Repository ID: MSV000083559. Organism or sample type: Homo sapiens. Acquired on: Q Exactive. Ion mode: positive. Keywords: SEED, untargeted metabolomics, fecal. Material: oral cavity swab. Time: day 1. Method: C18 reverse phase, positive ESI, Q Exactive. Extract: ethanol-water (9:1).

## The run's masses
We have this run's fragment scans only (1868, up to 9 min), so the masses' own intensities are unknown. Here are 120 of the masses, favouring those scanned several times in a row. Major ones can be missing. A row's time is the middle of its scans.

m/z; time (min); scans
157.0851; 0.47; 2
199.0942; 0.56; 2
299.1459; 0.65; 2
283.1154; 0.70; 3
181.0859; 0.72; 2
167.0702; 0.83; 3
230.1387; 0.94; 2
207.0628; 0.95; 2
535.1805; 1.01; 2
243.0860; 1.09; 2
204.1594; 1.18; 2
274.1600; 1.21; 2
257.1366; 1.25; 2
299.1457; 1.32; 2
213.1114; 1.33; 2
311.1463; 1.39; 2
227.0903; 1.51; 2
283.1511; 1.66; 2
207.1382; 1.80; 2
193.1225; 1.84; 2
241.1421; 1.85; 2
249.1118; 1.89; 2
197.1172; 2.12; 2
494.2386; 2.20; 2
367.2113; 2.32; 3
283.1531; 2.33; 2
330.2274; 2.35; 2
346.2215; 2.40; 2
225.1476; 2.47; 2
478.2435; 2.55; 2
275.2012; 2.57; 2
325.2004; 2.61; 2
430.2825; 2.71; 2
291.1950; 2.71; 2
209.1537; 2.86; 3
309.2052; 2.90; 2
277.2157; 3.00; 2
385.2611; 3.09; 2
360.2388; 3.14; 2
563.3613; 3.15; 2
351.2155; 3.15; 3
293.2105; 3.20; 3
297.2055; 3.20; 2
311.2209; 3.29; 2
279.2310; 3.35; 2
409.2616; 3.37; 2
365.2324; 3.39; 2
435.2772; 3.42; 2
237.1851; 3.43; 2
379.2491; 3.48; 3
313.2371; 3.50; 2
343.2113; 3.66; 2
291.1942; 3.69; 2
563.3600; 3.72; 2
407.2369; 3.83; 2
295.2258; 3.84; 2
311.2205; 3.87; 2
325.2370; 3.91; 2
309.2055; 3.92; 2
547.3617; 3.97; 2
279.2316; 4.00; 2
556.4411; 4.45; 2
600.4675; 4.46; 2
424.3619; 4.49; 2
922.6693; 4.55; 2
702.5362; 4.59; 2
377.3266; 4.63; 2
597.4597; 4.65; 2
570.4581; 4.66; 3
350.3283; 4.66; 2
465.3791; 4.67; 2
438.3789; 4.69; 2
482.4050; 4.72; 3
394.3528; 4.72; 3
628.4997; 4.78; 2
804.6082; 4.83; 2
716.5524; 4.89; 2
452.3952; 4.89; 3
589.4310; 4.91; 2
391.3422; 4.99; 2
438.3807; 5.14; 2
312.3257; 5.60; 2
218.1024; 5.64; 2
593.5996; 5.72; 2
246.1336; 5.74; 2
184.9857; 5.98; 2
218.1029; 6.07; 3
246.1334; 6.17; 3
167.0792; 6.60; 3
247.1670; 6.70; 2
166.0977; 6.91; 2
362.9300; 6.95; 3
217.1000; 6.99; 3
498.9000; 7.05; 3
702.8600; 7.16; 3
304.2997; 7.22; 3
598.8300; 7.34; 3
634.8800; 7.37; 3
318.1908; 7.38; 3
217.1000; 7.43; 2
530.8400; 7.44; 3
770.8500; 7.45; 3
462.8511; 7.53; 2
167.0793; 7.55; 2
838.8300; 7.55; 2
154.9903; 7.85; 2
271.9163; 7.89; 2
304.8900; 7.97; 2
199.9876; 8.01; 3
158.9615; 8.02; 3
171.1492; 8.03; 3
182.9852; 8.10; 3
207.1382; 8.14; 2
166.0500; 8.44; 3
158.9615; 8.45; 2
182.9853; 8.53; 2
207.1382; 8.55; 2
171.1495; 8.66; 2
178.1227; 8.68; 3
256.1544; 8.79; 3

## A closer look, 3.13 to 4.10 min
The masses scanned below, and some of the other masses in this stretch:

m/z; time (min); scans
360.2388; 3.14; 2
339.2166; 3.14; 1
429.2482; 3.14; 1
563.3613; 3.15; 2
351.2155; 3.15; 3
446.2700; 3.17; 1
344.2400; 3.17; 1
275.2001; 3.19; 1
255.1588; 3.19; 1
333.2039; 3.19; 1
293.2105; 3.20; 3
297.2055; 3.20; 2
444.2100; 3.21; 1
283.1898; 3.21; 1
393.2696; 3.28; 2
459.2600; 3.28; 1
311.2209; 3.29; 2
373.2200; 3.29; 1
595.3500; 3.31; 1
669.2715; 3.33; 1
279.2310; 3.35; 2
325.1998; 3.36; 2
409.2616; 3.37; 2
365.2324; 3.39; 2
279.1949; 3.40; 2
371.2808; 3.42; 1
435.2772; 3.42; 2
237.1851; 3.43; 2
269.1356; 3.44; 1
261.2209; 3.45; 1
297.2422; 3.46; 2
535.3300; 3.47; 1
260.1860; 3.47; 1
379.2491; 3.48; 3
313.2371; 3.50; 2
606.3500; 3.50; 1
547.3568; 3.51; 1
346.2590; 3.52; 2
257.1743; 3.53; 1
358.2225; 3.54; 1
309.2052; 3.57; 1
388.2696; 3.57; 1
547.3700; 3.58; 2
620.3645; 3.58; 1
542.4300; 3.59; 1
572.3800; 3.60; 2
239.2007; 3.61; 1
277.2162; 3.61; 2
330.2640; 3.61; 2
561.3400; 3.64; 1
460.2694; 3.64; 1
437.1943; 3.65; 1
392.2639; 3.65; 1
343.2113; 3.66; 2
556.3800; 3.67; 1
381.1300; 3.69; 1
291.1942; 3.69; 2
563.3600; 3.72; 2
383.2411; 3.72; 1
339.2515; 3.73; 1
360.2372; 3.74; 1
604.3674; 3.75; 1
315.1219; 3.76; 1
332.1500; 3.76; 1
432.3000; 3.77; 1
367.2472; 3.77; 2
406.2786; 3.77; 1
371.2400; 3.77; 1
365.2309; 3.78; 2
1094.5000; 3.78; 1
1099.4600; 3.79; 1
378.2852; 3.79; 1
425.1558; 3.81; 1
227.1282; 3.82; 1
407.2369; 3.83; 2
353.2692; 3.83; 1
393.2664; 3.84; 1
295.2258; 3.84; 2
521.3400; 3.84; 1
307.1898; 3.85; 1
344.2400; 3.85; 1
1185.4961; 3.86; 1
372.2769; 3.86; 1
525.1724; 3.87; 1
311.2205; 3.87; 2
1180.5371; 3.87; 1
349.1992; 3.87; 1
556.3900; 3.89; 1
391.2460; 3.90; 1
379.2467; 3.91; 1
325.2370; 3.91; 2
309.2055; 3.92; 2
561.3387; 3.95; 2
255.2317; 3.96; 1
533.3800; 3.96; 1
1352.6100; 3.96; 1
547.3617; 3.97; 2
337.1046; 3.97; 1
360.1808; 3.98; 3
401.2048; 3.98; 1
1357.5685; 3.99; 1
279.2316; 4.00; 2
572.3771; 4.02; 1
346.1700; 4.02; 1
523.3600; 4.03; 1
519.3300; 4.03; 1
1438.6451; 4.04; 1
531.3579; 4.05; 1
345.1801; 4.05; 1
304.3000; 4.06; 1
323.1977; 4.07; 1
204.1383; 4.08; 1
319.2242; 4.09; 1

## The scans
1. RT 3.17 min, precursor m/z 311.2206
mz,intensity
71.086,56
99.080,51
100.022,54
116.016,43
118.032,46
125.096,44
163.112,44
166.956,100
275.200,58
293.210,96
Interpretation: Tentative composition C18H31O4+.
Peak assignments: 71.086 = C5H11+ | 99.080 = C6H11O+ | 125.096 = C8H13O+ | 163.112 = C11H15O+ | 275.200 = C18H27O2+ | 293.210 = C18H29O3+

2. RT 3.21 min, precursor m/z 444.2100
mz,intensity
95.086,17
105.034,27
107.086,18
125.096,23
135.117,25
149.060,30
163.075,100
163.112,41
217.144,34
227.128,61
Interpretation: By mass alone: 135.117 C10H15+, 107.086 C8H11+, 95.086 C7H11+.

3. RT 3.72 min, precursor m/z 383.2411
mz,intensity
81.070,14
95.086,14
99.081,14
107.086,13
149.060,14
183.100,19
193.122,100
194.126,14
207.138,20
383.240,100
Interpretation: Tentative formulas, best first: C21H35O6+ 0.62. Under C21H35O6+: peaks explained: 207.138 C13H19O2+, 193.122 C12H17O2+, 149.060 C9H9O2+, 107.086 C8H11+, 99.081 C6H11O+, 95.086 C7H11+, 81.070 C6H9+.

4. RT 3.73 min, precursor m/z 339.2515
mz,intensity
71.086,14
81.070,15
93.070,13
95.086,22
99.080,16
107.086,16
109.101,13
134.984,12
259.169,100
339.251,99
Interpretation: By mass alone: 109.101 C8H13+, 107.086 C8H11+, 95.086 C7H11+, 93.070 C7H9+, 81.070 C6H9+, 71.086 C5H11+. Tentative formulas, best first: C20H35O4+ 0.37.

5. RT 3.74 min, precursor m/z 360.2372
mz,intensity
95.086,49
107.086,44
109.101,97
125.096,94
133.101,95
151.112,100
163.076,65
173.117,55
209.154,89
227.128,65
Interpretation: Likely formula C18H30O6 ([M+NH4]+, ion C18H34NO6+). A better scan would help confirm this.
Peak assignments: 95.086 = C7H11+ | 107.086 = C8H11+ | 109.101 = C8H13+ | 125.096 = C8H13O+ | 133.101 = C10H13+ | 151.112 = C10H15O+ | 163.076 = C10H11O2+ | 173.117 = C9H17O3+ | 209.154 = C13H21O2+ | 227.128 = C12H19O4+

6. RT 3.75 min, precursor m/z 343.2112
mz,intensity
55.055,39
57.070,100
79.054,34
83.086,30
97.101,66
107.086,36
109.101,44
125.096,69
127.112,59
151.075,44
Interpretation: Elutes with scan 5, and together they fit one molecule, C18H30O6, as [M+NH4]+ there and [M+H]+ here. So this ion is probably C18H31O6+.
Peak assignments: 55.055 = C4H7+ | 57.070 = C4H9+ | 79.054 = C6H7+ | 83.086 = C6H11+ | 97.101 = C7H13+ | 107.086 = C8H11+ | 109.101 = C8H13+ | 125.096 = C8H13O+ | 127.112 = C8H15O+ | 151.075 = C9H11O2+

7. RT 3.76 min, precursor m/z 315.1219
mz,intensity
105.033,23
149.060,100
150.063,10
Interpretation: [M+H]+ of C18H18O5, probably Diethylene glycol dibenzoate, O=C(OCCOCCOC(=O)c1ccccc1)c1ccccc1.
Ranked candidates for C18H18O5 [M+H]+: 84% Diethylene glycol dibenzoate, O=C(OCCOCCOC(=O)c1ccccc1)c1ccccc1 | 16% something else
Peak assignments: 105.033 = C7H5O+ benzoyl | 149.060 = C9H9O2+ (piece *CCOC(=O)c1ccccc1)

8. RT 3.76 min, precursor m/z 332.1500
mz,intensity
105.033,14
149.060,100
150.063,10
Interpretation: [M+NH4]+ of C18H18O5; best candidate, uncertain: Diethylene glycol dibenzoate, O=C(OCCOCCOC(=O)c1ccccc1)c1ccccc1. Class: Benzene and substituted derivatives.
Ranked candidates for C18H18O5 [M+NH4]+: 70% Diethylene glycol dibenzoate, O=C(OCCOCCOC(=O)c1ccccc1)c1ccccc1 | 30% something else
Peak assignments: 105.033 = C7H5O+ | 149.060 = C9H9O2+

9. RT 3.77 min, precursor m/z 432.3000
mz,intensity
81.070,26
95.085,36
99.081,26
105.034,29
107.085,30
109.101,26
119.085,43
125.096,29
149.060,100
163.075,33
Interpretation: By mass alone: 119.085 C9H11+, 109.101 C8H13+, 107.085 C8H11+, 99.081 C6H11O+, 95.085 C7H11+, 81.070 C6H9+.

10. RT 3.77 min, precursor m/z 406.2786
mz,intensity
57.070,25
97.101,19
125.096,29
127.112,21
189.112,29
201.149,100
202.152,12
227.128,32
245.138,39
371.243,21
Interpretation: Tentative composition C20H40NO7+.
Peak assignments: 57.070 = C4H9+ | 97.101 = C7H13+ | 125.096 = C8H13O+ | 127.112 = C8H15O+ | 189.112 = C9H17O4+ | 201.149 = C11H21O3+ | 245.138 = C12H21O5+ | 371.243 = C20H35O6+

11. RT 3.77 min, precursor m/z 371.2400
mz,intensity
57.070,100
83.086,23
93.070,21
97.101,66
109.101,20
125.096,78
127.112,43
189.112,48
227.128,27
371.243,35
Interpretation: Tentative composition C20H35O6+.
Peak assignments: 57.070 = C4H9+ | 83.086 = C6H11+ | 93.070 = C7H9+ | 97.101 = C7H13+ | 109.101 = C8H13+ | 125.096 = C8H13O+ | 127.112 = C8H15O+ | 189.112 = C9H17O4+ | 227.128 = C12H19O4+ | 371.243 = precursor

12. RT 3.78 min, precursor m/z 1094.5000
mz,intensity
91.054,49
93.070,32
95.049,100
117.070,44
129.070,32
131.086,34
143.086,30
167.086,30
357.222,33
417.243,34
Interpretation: By mass alone: 143.086 C11H11+, 131.086 C10H11+, 129.070 C10H9+, 117.070 C9H9+, 93.070 C7H9+, 91.054 C7H7+. Often a marker: 91.054 (benzyl or tropylium); isomers are possible.

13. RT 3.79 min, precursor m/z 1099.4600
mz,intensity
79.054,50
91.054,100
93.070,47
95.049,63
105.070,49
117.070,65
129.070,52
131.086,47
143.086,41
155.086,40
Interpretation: By mass alone: 155.086 C12H11+, 143.086 C11H11+, 131.086 C10H11+, 129.070 C10H9+, 117.070 C9H9+, 105.070 C8H9+, 95.049 C6H7O+, 93.070 C7H9+, 91.054 C7H7+, 79.054 C6H7+. Often a marker: 91.054 (benzyl or tropylium); isomers are possible.

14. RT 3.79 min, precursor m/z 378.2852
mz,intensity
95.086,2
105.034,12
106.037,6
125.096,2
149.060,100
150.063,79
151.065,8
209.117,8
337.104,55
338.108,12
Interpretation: Composition C19H40NO6+; not identified further. A better scan would help confirm this. Some main peaks are unassigned, so the spectrum may be mixed.

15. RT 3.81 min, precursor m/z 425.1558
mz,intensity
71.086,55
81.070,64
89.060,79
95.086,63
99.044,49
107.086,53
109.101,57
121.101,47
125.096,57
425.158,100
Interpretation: Tentative composition C22H26NaO7+. Another ion of the same compound would help confirm this.
Peak assignments: 71.086 = C5H11+ | 81.070 = C6H9+ | 89.060 = C4H9O2+ | 95.086 = C7H11+ | 99.044 = C5H7O2+ | 107.086 = C8H11+ | 109.101 = C8H13+ | 121.101 = C9H13+ | 125.096 = C8H13O+ | 425.158 = precursor

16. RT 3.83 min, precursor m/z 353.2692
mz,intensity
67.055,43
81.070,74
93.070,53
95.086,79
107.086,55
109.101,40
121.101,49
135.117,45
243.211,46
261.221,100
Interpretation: A weak lead: MG 18:3, C21H36O4, [M+H]+.
Peak assignments: 67.055 = C5H7+ | 81.070 = C6H9+ | 93.070 = C7H9+ | 95.086 = C7H11+ | 107.086 = C8H11+ | 109.101 = C8H13+ | 121.101 = C9H13+ | 135.117 = C10H15+ | 243.211 = C18H27+ | 261.221 = C18H29O+

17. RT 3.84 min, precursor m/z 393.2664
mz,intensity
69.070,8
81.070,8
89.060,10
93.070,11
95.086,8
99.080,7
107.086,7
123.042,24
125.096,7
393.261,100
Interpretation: By mass alone: 107.086 C8H11+, 95.086 C7H11+, 93.070 C7H9+, 89.060 C4H9O2+, 81.070 C6H9+, 69.070 C5H9+. Often a marker: 89.060 (polyethylene glycol unit); isomers are possible.

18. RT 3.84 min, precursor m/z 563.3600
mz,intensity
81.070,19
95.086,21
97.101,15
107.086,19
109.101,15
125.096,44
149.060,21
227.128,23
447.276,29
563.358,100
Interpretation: Tentative composition C32H51O8+. Another ion of the same compound would help confirm this.
Peak assignments: 81.070 = C6H9+ | 95.086 = C7H11+ | 97.101 = C7H13+ | 107.086 = C8H11+ | 109.101 = C8H13+ | 125.096 = C8H13O+ | 149.060 = C9H9O2+ | 227.128 = C12H19O4+ | 447.276 = C26H39O6+ | 563.358 = precursor

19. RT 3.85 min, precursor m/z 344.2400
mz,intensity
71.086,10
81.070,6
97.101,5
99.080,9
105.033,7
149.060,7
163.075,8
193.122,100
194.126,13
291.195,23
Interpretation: By mass alone: 97.101 C7H13+, 81.070 C6H9+, 71.086 C5H11+.

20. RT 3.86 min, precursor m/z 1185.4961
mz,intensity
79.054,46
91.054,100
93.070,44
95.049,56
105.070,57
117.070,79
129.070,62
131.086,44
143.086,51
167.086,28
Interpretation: By mass alone: 143.086 C11H11+, 131.086 C10H11+, 129.070 C10H9+, 117.070 C9H9+, 105.070 C8H9+, 93.070 C7H9+, 91.054 C7H7+, 79.054 C6H7+. Often a marker: 91.054 (benzyl or tropylium); isomers are possible.

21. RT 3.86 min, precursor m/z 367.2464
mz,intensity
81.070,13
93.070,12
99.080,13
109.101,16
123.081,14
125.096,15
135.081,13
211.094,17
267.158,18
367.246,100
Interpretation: Tentative composition C21H35O5+.
Peak assignments: 81.070 = C6H9+ | 93.070 = C7H9+ | 99.080 = C6H11O+ | 109.101 = C8H13+ | 125.096 = C8H13O+ | 135.081 = C9H11O+ | 267.158 = C15H23O4+ | 367.246 = precursor

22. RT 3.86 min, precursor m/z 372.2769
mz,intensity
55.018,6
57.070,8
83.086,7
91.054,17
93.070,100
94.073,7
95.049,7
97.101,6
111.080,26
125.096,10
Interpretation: Likely formula C20H34O5 ([M+NH4]+, ion C20H38NO5+).
Peak assignments: 55.018 = C3H3O+ | 57.070 = C4H9+ | 83.086 = C6H11+ | 91.054 = C7H7+ | 93.070 = C7H9+ | 95.049 = C6H7O+ | 97.101 = C7H13+ | 111.080 = C7H11O+ | 125.096 = C8H13O+

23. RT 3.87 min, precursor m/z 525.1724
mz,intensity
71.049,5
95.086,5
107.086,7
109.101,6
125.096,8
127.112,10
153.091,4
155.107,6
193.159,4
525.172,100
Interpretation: Tentative composition C26H30NaO10+. Another ion of the same compound would help confirm this.
Peak assignments: 71.049 = C4H7O+ | 95.086 = C7H11+ | 107.086 = C8H11+ | 109.101 = C8H13+ | 125.096 = C8H13O+ | 127.112 = C8H15O+ | 153.091 = C9H13O2+ | 155.107 = C9H15O2+ | 193.159 = C13H21O+ | 525.172 = precursor

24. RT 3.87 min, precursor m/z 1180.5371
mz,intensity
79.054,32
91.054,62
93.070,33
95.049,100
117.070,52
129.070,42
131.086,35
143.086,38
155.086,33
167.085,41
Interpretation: By mass alone: 155.086 C12H11+, 143.086 C11H11+, 131.086 C10H11+, 129.070 C10H9+, 117.070 C9H9+, 93.070 C7H9+, 91.054 C7H7+, 79.054 C6H7+. Often a marker: 91.054 (benzyl or tropylium); isomers are possible.

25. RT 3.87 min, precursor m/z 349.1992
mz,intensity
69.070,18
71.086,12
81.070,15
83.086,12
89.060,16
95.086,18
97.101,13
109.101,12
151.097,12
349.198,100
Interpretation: Tentative formulas, best first: C20H29O5+ 0.82. Under C20H29O5+: peaks explained: 151.097 C6H15O4+, 109.101 C8H13+, 97.101 C7H13+, 95.086 C7H11+, 83.086 C6H11+, 81.070 C6H9+, 71.086 C5H11+, 69.070 C5H9+.

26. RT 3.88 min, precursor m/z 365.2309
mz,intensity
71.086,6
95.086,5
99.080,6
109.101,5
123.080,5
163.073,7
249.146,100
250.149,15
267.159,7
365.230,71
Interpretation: By mass alone: 109.101 C8H13+, 95.086 C7H11+, 71.086 C5H11+.

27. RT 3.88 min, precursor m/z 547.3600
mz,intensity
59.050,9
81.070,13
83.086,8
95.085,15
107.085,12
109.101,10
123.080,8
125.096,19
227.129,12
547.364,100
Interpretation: Tentative composition C32H51O7+. Another ion of the same compound would help confirm this.
Peak assignments: 59.050 = C3H7O+ | 81.070 = C6H9+ | 83.086 = C6H11+ | 95.085 = C7H11+ | 107.085 = C8H11+ | 109.101 = C8H13+ | 125.096 = C8H13O+ | 227.129 = C12H19O4+ | 547.364 = precursor

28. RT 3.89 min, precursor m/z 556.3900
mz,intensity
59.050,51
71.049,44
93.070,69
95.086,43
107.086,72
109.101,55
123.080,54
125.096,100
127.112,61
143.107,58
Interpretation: By mass alone: 127.112 C8H15O+, 125.096 C8H13O+, 109.101 C8H13+, 107.086 C8H11+, 95.086 C7H11+, 93.070 C7H9+, 71.049 C4H7O+, 59.050 C3H7O+. Tentative formulas, best first: C36H50N3O2+ 0.14.

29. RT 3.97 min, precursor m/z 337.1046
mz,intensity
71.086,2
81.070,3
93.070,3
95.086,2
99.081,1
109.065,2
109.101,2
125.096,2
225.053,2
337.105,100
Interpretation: Likely formula C18H18O5 ([M+Na]+, ion C18H18NaO5+). A better scan would help confirm this.
Peak assignments: 71.086 = C5H11+ | 81.070 = C6H9+ | 93.070 = C7H9+ | 95.086 = C7H11+ | 99.081 = C6H11O+ | 109.065 = C7H9O+ | 109.101 = C8H13+ | 125.096 = C8H13O+ | 225.053 = C12H10NaO3+ | 337.105 = precursor

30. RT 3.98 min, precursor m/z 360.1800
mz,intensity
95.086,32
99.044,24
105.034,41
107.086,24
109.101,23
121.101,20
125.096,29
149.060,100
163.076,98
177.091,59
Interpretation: Likely formula C20H22O5 ([M+NH4]+, ion C20H26NO5+).
Ranked candidates for C20H22O5 [M+NH4]+: 5% Di(propylene glycol) dibenzoate, CC(COCC(C)OC(=O)c1ccccc1)OC(=O)c1ccccc1 | 5% O=C(CCc1ccccc1)OCCOCCOC(=O)c1ccccc1 (in silico) | 90% something else
Peak assignments: 95.086 = C7H11+ | 99.044 = C5H7O2+ | 105.034 = C7H5O+ | 107.086 = C8H11+ | 109.101 = C8H13+ | 121.101 = C9H13+ | 125.096 = C8H13O+ | 149.060 = C9H9O2+ | 163.076 = C10H11O2+ | 177.091 = C11H13O2+

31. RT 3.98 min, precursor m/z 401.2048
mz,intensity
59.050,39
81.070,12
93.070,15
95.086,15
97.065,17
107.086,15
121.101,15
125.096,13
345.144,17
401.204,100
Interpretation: By mass alone: 125.096 C8H13O+, 121.101 C9H13+, 107.086 C8H11+, 97.065 C6H9O+, 95.086 C7H11+, 93.070 C7H9+, 81.070 C6H9+, 59.050 C3H7O+.

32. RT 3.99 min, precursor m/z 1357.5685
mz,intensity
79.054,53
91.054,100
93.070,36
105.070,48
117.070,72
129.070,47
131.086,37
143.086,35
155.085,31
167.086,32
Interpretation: By mass alone: 155.085 C12H11+, 143.086 C11H11+, 131.086 C10H11+, 129.070 C10H9+, 117.070 C9H9+, 105.070 C8H9+, 93.070 C7H9+, 91.054 C7H7+, 79.054 C6H7+. Often a marker: 91.054 (benzyl or tropylium); isomers are possible.

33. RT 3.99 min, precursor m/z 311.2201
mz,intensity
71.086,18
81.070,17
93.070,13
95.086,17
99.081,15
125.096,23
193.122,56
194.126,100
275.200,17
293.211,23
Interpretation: Composition C18H31O4+; not identified further.
Peak assignments: 71.086 = C5H11+ | 81.070 = C6H9+ | 93.070 = C7H9+ | 95.086 = C7H11+ | 99.081 = C6H11O+ | 125.096 = C8H13O+ | 193.122 = C12H17O2+ | 275.200 = C18H27O2+ | 293.211 = C18H29O3+

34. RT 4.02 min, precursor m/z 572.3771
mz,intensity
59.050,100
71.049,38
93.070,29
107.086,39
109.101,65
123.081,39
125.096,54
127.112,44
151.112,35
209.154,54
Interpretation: Tentative composition C30H54NO9+. Another ion of the same compound would help confirm this.
Peak assignments: 59.050 = C3H7O+ | 71.049 = C4H7O+ | 93.070 = C7H9+ | 107.086 = C8H11+ | 109.101 = C8H13+ | 125.096 = C8H13O+ | 127.112 = C8H15O+ | 151.112 = C10H15O+ | 209.154 = C13H21O2+

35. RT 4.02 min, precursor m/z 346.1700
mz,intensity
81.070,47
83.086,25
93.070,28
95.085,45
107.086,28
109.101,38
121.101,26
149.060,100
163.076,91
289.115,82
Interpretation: By mass alone: 121.101 C9H13+, 109.101 C8H13+, 107.086 C8H11+, 95.085 C7H11+, 93.070 C7H9+, 83.086 C6H11+, 81.070 C6H9+.

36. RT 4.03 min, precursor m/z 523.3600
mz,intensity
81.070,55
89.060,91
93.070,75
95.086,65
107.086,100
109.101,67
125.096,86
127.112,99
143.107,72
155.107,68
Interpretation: Tentative composition C30H51O7+.
Peak assignments: 81.070 = C6H9+ | 93.070 = C7H9+ | 95.086 = C7H11+ | 107.086 = C8H11+ | 109.101 = C8H13+ | 125.096 = C8H13O+ | 127.112 = C8H15O+ | 143.107 = C8H15O2+ | 155.107 = C9H15O2+

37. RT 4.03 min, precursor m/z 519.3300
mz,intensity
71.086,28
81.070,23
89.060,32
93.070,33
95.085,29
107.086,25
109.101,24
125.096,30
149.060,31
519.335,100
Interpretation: By mass alone: 109.101 C8H13+, 107.086 C8H11+, 95.085 C7H11+, 93.070 C7H9+, 89.060 C4H9O2+, 81.070 C6H9+, 71.086 C5H11+. Often a marker: 89.060 (polyethylene glycol unit); isomers are possible.

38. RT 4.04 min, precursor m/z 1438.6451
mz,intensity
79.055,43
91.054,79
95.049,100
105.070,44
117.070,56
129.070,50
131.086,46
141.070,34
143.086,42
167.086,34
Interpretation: By mass alone: 143.086 C11H11+, 141.070 C11H9+, 131.086 C10H11+, 129.070 C10H9+, 117.070 C9H9+, 105.070 C8H9+, 91.054 C7H7+, 79.055 C6H7+. Often a marker: 91.054 (benzyl or tropylium); isomers are possible.

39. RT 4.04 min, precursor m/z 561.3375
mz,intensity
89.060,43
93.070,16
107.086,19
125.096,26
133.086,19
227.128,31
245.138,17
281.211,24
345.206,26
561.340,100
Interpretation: Likely formula C30H50O8 ([M+Na]+, ion C30H50NaO8+).
Peak assignments: 93.070 = C7H9+ | 107.086 = C8H11+ | 125.096 = C8H13O+ | 227.128 = C12H19O4+ | 245.138 = C12H21O5+ | 281.211 = C17H29O3+ | 345.206 = C21H29O4+ | 561.340 = precursor

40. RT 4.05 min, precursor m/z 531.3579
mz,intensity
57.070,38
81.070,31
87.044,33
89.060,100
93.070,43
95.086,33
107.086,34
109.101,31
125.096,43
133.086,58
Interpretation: By mass alone: 109.101 C8H13+, 107.086 C8H11+, 95.086 C7H11+, 93.070 C7H9+, 89.060 C4H9O2+, 87.044 C4H7O2+, 81.070 C6H9+, 57.070 C4H9+. Often a marker: 89.060 (polyethylene glycol unit); isomers are possible.

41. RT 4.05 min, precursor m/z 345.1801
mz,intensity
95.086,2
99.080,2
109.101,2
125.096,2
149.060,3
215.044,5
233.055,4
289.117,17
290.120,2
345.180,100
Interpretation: Neutral losses: C4H8 to 289.117. By mass alone: 109.101 C8H13+, 95.086 C7H11+. Tentative formulas, best first: C19H25N2O4+ 0.42.

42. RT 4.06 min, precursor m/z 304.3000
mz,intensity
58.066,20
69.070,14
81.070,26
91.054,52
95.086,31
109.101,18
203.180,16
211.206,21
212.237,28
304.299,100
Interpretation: Tentative composition C21H38N+.
Peak assignments: 58.066 = C3H8N+ | 69.070 = C5H9+ | 81.070 = C6H9+ | 91.054 = C7H7+ | 95.086 = C7H11+ | 109.101 = C8H13+ | 203.180 = C15H23+ | 212.237 = C14H30N+ | 304.299 = precursor

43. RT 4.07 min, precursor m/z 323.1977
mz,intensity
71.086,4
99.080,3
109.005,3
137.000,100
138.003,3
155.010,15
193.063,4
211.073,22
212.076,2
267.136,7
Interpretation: Tentative formulas, best first: C15H32O5P+ 0.48; C20H28NaO2+ 0.09.

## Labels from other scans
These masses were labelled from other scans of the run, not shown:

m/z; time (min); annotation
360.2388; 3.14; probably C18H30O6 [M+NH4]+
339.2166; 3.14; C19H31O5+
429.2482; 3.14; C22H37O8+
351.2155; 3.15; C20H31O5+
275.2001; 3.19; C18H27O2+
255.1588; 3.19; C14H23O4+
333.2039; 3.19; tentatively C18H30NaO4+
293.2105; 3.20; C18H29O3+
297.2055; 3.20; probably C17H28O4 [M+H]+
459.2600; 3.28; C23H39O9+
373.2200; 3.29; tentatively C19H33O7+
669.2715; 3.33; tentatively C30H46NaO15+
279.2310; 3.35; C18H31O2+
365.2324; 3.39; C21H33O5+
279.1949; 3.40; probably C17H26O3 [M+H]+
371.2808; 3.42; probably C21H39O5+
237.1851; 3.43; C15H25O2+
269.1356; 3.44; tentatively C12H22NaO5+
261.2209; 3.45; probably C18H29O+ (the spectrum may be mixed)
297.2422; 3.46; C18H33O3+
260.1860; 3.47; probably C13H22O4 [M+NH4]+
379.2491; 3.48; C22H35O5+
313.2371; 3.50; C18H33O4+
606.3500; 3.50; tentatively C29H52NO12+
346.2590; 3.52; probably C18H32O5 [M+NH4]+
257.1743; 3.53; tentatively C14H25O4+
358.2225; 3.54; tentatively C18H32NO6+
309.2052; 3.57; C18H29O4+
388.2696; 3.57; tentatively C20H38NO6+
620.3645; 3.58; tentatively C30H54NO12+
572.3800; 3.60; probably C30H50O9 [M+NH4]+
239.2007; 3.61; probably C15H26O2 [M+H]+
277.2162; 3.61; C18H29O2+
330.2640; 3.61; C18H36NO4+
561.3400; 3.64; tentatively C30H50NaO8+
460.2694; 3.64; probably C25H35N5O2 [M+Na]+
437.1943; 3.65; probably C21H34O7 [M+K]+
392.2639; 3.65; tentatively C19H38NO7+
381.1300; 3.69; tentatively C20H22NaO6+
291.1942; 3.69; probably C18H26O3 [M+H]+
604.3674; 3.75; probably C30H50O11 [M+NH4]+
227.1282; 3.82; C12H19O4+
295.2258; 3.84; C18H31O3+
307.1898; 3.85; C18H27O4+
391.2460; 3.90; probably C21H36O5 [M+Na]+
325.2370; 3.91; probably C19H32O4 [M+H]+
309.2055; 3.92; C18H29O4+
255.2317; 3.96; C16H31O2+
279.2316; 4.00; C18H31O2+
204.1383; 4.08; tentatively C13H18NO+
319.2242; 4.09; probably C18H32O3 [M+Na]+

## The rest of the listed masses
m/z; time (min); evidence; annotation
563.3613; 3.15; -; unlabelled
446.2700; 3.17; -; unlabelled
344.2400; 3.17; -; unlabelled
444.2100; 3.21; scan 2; unlabelled
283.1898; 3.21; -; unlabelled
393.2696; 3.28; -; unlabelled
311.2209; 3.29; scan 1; tentatively C18H31O4+
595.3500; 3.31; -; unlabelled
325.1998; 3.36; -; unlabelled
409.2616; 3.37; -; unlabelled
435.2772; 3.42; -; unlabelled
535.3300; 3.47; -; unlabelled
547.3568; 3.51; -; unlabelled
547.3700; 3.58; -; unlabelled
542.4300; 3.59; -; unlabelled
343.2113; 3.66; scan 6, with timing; probably [M+H]+ of the molecule that gives 360.2372 (C18H30O6)
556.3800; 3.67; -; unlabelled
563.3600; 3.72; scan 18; tentatively C32H51O8+
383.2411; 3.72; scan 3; unlabelled
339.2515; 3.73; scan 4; unlabelled
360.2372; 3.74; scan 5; probably C18H30O6 [M+NH4]+
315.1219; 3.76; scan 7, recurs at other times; likely Diethylene glycol dibenzoate, C18H18O5 [M+H]+, usually a lab contaminant (perhaps background, or a peak's tail)
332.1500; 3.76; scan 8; tentatively Diethylene glycol dibenzoate, C18H18O5 [M+NH4]+, usually a lab contaminant
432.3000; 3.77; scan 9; unlabelled
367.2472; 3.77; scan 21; tentatively C21H35O5+
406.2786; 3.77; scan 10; tentatively C20H40NO7+
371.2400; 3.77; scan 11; tentatively C20H35O6+
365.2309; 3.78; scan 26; unlabelled
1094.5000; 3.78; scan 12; unlabelled
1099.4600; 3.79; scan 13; unlabelled
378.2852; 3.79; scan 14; probably C19H40NO6+ (the spectrum may be mixed)
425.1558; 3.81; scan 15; tentatively C22H26NaO7+
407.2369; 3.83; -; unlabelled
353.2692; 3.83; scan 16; tentatively MG 18:3, C21H36O4 [M+H]+
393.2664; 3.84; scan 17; unlabelled
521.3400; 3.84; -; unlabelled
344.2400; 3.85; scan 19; unlabelled
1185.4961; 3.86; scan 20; unlabelled
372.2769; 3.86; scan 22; probably C20H34O5 [M+NH4]+
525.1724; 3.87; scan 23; tentatively C26H30NaO10+
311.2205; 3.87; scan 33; C18H31O4+
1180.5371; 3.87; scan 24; unlabelled
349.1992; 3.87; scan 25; unlabelled
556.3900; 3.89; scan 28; unlabelled
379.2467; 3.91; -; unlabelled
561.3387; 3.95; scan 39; probably C30H50O8 [M+Na]+
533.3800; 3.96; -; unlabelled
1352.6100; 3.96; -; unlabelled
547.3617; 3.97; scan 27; tentatively C32H51O7+
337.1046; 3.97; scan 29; probably C18H18O5 [M+Na]+
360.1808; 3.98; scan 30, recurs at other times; probably C20H22O5 [M+NH4]+ (perhaps background, or a peak's tail)
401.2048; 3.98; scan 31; unlabelled
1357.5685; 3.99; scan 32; unlabelled
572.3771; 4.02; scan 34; tentatively C30H54NO9+
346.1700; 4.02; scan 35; unlabelled
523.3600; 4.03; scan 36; tentatively C30H51O7+
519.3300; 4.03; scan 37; unlabelled
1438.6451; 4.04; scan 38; unlabelled
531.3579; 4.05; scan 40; unlabelled
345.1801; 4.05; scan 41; unlabelled
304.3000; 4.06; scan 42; tentatively C21H38N+
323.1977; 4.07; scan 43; unlabelled

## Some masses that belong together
- At 3.74 min, 2 masses probably come from one molecule, C18H30O6: 360.2372 [M+NH4]+ and 343.2113 [M+H]+.